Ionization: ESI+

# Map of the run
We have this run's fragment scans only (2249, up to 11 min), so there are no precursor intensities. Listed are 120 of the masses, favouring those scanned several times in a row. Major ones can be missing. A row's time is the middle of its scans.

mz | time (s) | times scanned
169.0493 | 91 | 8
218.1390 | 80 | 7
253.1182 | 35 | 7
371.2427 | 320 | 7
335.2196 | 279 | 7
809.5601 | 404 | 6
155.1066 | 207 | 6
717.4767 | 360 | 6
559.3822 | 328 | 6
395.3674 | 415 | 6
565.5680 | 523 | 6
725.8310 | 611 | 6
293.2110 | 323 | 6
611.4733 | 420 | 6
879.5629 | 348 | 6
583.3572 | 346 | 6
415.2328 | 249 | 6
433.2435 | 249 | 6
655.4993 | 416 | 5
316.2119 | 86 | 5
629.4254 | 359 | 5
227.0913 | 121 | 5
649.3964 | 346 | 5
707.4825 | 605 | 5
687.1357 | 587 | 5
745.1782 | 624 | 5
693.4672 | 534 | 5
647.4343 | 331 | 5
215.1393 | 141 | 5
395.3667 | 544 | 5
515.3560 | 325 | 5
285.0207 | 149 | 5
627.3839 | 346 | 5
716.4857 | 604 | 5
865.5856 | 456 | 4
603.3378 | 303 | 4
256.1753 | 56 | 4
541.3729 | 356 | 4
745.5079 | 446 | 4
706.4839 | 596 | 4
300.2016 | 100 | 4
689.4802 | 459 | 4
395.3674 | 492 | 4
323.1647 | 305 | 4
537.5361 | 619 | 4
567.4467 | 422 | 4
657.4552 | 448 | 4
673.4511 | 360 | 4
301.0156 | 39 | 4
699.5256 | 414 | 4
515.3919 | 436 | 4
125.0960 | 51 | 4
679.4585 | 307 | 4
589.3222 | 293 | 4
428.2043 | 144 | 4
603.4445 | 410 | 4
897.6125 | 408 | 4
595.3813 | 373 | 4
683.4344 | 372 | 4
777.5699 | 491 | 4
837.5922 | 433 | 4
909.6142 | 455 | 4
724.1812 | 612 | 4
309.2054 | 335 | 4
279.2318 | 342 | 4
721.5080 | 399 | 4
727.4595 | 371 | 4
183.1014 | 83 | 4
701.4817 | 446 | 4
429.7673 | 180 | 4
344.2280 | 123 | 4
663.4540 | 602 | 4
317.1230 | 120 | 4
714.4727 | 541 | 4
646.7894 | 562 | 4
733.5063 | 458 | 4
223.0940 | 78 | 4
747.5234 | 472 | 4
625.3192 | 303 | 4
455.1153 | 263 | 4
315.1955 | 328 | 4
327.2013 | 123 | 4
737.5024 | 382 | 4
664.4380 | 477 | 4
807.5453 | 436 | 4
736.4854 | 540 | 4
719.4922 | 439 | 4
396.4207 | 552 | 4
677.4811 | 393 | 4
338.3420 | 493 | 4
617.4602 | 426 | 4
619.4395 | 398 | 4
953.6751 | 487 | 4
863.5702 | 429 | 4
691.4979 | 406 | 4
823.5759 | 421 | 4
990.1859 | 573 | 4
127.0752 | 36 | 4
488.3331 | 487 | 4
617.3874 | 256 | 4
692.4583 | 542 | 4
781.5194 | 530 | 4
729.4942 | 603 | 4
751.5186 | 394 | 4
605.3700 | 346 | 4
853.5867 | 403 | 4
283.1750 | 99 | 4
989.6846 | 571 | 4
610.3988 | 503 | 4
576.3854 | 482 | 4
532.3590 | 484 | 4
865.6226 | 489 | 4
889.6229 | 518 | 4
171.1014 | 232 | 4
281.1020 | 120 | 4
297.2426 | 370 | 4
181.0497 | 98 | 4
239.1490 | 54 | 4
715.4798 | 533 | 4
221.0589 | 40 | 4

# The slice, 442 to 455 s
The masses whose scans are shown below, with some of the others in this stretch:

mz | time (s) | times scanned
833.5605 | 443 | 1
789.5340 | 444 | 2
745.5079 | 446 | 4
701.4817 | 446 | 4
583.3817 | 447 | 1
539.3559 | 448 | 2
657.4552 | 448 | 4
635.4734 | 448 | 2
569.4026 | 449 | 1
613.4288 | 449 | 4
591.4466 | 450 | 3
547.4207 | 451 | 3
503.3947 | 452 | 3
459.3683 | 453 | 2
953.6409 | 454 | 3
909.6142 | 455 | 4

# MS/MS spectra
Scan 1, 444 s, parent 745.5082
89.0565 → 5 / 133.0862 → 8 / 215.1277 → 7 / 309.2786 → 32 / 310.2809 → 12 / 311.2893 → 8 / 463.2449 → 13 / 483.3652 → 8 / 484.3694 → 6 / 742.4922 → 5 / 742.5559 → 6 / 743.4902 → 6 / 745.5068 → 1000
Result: Tentative composition C38H74NaO12+.

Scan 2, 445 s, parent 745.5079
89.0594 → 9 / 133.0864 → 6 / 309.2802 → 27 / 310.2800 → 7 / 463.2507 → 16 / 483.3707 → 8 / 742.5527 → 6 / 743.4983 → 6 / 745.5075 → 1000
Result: Ion formula C38H74NaO12+; adduct and structure open. A better scan would help confirm this.

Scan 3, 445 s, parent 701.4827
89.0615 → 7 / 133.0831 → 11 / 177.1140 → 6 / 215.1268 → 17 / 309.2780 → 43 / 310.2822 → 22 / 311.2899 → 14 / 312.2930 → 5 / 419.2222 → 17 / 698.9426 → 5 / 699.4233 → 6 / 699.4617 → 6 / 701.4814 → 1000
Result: Tentative composition C36H70NaO11+. A better scan would help confirm this.

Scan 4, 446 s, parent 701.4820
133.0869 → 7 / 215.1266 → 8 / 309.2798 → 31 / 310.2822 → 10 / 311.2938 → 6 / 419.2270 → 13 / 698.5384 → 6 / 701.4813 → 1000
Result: Tentative composition C36H70NaO11+.

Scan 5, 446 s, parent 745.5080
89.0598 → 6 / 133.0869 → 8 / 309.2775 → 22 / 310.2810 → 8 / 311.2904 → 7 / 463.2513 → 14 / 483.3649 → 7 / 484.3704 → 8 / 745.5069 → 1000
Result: Tentative composition C38H74NaO12+.
Structure candidates for C38H74O12 [M+Na]+, most likely first:
- CCCCCCCCC=CCCCCCCCC(=O)OCCOCCOCCOCCOCCOCCOCCOCCOCCOCCO (in silico), p=0.22
- none of these, p=0.78
Fragment ions:
- 745.5069 precursor
- 483.3649 C26H52NaO6+
- 463.2513 C20H40NaO10+
- 309.2775 C20H37O2+
- 89.0598 C4H9O2+

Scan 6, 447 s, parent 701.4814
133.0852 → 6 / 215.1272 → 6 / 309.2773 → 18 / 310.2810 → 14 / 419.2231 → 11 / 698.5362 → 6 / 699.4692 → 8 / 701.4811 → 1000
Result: Tentative composition C36H70NaO11+.

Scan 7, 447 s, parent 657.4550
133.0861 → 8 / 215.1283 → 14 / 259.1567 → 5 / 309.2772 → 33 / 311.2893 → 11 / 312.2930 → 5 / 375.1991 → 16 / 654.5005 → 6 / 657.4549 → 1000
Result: Ion formula C34H66NaO10+; adduct and structure open.

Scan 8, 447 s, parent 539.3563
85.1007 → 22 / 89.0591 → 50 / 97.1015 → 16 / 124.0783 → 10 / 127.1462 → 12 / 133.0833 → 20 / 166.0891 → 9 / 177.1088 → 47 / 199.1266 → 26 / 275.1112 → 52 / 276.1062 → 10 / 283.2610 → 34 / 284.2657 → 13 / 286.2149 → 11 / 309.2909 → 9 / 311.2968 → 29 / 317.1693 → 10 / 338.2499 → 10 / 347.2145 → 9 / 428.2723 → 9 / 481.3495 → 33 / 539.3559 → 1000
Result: Tentative composition C28H52NaO8+. A better scan would help confirm this.

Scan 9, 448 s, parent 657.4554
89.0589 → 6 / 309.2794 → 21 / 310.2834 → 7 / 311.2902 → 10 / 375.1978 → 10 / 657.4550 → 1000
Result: [M+Na]+ of C34H66O10; a weak lead is CCCCCCCCC=CCCCCCCCC(=O)OCCOCCOCCOCCOCCOCCOCCOCCO or something close to it. Likely class: Fatty Acyls.
Fragment ions:
- 657.4550 precursor
- 375.1978 C16H32NaO8+
- 309.2794 C20H37O2+

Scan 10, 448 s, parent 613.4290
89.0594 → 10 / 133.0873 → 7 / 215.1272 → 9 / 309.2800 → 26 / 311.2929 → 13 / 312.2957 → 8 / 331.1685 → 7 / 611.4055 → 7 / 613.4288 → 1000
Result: C32H62NaO9+; most likely C32H62O9 as [M+Na]+. No structure assigned.

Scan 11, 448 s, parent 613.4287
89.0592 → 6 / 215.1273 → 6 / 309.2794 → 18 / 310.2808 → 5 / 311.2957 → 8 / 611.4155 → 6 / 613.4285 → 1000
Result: C32H62NaO9+; most likely C32H62O9 as [M+Na]+. No structure assigned. Likely class: Fatty Acyls. A better scan would help confirm this.
Structure candidates for C32H62O9 [M+Na]+, most likely first:
- CCCCCCCCC=CCCCCCCCC(=O)OCCOCCOCCOCCOCCOCCOCCO (in silico), p=0.13
- none of these, p=0.87
Fragment ions:
- 613.4285 precursor
- 309.2794 C20H37O2+
- 215.1273 C11H19O4+

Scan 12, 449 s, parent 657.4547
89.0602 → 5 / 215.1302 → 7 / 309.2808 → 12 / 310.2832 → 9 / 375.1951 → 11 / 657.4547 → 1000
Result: Tentative composition C34H66NaO10+. A better scan would help confirm this.

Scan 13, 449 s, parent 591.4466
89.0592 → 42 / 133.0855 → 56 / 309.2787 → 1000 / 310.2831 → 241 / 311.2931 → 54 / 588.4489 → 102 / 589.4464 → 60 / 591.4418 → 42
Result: Appears at about the same time as scan 10, and the two masses fit one molecule, C32H62O9, as [M+Na]+ there and [M+H]+ here. The ion is then C32H63O9+.
Structure candidates for C32H62O9 [M+H]+, most likely first:
- CCCCCCCCC=CCCCCCCCC(=O)OCCOCCOCCOCCOCCOCCOCCO (in silico), p=0.18
- none of these, p=0.82
Fragment ions:
- 591.4418 precursor
- 309.2787 C20H37O2+

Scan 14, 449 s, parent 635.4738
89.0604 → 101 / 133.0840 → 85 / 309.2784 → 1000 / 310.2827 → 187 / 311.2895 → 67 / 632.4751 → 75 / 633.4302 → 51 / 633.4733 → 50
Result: Comes out with scan 9, and the two masses fit one molecule, C34H66O10, as [M+Na]+ there and [M+H]+ here. [M+H]+ of C34H66O10; a weak lead is CCCCCCCCC=CCCCCCCCC(=O)OCCOCCOCCOCCOCCOCCOCCOCCO or something close to it. Likely class: Fatty Acyls. A better scan would help confirm this.
Fragment ions:
- 309.2784 C20H37O2+

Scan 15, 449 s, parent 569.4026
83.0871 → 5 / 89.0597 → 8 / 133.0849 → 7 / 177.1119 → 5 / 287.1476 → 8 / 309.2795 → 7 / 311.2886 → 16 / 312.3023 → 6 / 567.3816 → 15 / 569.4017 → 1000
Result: Tentative composition C30H58NaO8+. A better scan would help confirm this.

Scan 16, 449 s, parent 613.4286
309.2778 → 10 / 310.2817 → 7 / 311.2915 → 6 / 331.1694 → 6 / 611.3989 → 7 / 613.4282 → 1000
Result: Tentative composition C32H62NaO9+. A better scan would help confirm this.

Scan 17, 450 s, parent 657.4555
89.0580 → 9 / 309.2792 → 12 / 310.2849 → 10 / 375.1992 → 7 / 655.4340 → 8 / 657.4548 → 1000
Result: [M+Na]+ of C34H66O10; a weak lead is CCCCCCCCC=CCCCCCCCC(=O)OCCOCCOCCOCCOCCOCCOCCOCCO or something close to it.

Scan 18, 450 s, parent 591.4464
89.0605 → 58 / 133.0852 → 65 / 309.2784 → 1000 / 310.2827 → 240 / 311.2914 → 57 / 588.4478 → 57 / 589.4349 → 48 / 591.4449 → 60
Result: Comes out with scan 10, and together they fit one molecule, C32H62O9, as [M+Na]+ there and [M+H]+ here. That would make the ion C32H63O9+.
Structure candidates for C32H62O9 [M+H]+, most likely first:
- CCCCCCCCC=CCCCCCCCC(=O)OCCOCCOCCOCCOCCOCCOCCO (in silico), p=0.18
- none of these, p=0.82
Fragment ions:
- 591.4449 precursor
- 309.2784 C20H37O2+

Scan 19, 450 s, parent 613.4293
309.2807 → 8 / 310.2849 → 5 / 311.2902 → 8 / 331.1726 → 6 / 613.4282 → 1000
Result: Tentative composition C32H62NaO9+. A better scan would help confirm this.

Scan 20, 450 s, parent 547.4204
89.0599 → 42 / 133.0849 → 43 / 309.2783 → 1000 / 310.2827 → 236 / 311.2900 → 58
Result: [M+H]+ of C30H58O8; a weak lead is CCCCCCCCC=CCCCCCCCC(=O)OCCOCCOCCOCCOCCOCCO or something close to it. Likely class: Fatty Acyls.
Fragment ions:
- 309.2783 C20H37O2+

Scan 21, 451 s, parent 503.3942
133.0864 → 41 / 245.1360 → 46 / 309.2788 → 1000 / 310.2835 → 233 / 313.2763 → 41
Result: C28H55O7+; most likely C28H54O7 as [M+H]+. No structure assigned. Another ion of the same compound would help confirm this.
Fragment ions:
- 309.2788 C20H37O2+

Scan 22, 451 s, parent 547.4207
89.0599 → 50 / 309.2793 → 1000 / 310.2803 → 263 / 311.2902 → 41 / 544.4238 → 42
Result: [M+H]+ of C30H58O8; a weak lead is CCCCCCCCC=CCCCCCCCC(=O)OCCOCCOCCOCCOCCOCCO or something close to it. Likely class: Fatty Acyls.
Fragment ions:
- 309.2793 C20H37O2+

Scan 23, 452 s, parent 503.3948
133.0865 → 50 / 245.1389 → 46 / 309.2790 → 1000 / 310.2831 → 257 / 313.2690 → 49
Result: C28H55O7+; most likely C28H54O7 as [M+H]+. No structure assigned. Likely class: Fatty Acyls.
Fragment ions:
- 309.2790 C20H37O2+
- 245.1389 C12H21O5+

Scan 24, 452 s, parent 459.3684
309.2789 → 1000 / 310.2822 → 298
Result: Tentatively the lipid FA 18:1 ester of tetraethylene glycol (C26H50O6, [M+H]+).
Fragment ions:
- 309.2789 C20H37O2+

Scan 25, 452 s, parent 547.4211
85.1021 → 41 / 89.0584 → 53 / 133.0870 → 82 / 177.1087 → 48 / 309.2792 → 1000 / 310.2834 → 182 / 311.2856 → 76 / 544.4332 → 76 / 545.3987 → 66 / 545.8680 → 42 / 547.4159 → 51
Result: Tentative composition C30H59O8+. Another ion of the same compound would help confirm this.
Fragment ions:
- 547.4159 precursor
- 309.2792 C20H37O2+
- 85.1021 C6H13+

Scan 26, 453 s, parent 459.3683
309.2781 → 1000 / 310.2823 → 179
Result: C26H51O6+; most likely C26H50O6 as [M+H]+. No structure assigned. Likely class: Fatty Acyls. A better scan would help confirm this.
Fragment ions:
- 309.2781 C20H37O2+

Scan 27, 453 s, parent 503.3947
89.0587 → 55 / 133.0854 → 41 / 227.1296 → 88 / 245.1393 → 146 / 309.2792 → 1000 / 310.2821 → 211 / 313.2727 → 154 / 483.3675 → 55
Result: C28H55O7+; most likely C28H54O7 as [M+H]+. No structure assigned. Likely class: Fatty Acyls.
Fragment ions:
- 313.2727 C19H37O3+
- 309.2792 C20H37O2+

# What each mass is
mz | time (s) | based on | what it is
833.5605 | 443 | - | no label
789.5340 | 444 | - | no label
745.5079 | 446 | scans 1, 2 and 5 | tentatively C38H74NaO12+
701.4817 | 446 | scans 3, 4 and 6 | tentatively C36H70NaO11+
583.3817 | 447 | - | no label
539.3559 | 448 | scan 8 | tentatively C28H52NaO8+
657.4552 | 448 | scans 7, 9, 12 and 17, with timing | probably [M+Na]+ of the molecule that gives 635.4734 (C34H66O10), usually a lab contaminant
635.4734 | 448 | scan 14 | tentatively CCCCCCCCC=CCCCCCCCC(=O)OCCOCCOCCOCCOCCOCCOCCOCCO or an isomer, C34H66O10 [M+H]+, usually a lab contaminant
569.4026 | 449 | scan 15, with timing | probably [M+Na]+ of the molecule that gives 547.4207 (tentatively CCCCCCCCC=CCCCCCCCC(=O)OCCOCCOCCOCCOCCOCCO or an isomer), usually a lab contaminant
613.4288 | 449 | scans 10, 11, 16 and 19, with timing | probably [M+Na]+ of the molecule that gives 591.4466 (C32H62O9), in a PEG-type series, so probably a contaminant
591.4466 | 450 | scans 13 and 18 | probably C32H62O9 [M+H]+, in a PEG-type series, so probably a contaminant
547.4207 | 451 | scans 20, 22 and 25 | tentatively CCCCCCCCC=CCCCCCCCC(=O)OCCOCCOCCOCCOCCOCCO or an isomer, C30H58O8 [M+H]+, usually a lab contaminant
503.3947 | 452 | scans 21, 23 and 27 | probably C28H54O7 [M+H]+, in a PEG-type series, so probably a contaminant
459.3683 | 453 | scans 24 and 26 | tentatively FA 18:1 ester of tetraethylene glycol, C26H50O6 [M+H]+, usually a lab contaminant
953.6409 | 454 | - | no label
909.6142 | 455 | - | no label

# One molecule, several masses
- At 448 s, 2 masses probably come from one molecule, tentatively CCCCCCCCC=CCCCCCCCC(=O)OCCOCCOCCOCCOCCOCCOCCOCCO or an isomer (C34H66O10), usually a lab contaminant: 635.4734 [M+H]+ and 657.4552 [M+Na]+.
- At 450 s, 2 masses probably come from one molecule, C32H62O9, in a PEG-type series, so probably a contaminant: 591.4466 [M+H]+ and 613.4288 [M+Na]+.
- At 451 s, 2 masses probably come from one molecule, tentatively CCCCCCCCC=CCCCCCCCC(=O)OCCOCCOCCOCCOCCOCCO or an isomer (C30H58O8), usually a lab contaminant: 547.4207 [M+H]+ and 569.4026 [M+Na]+.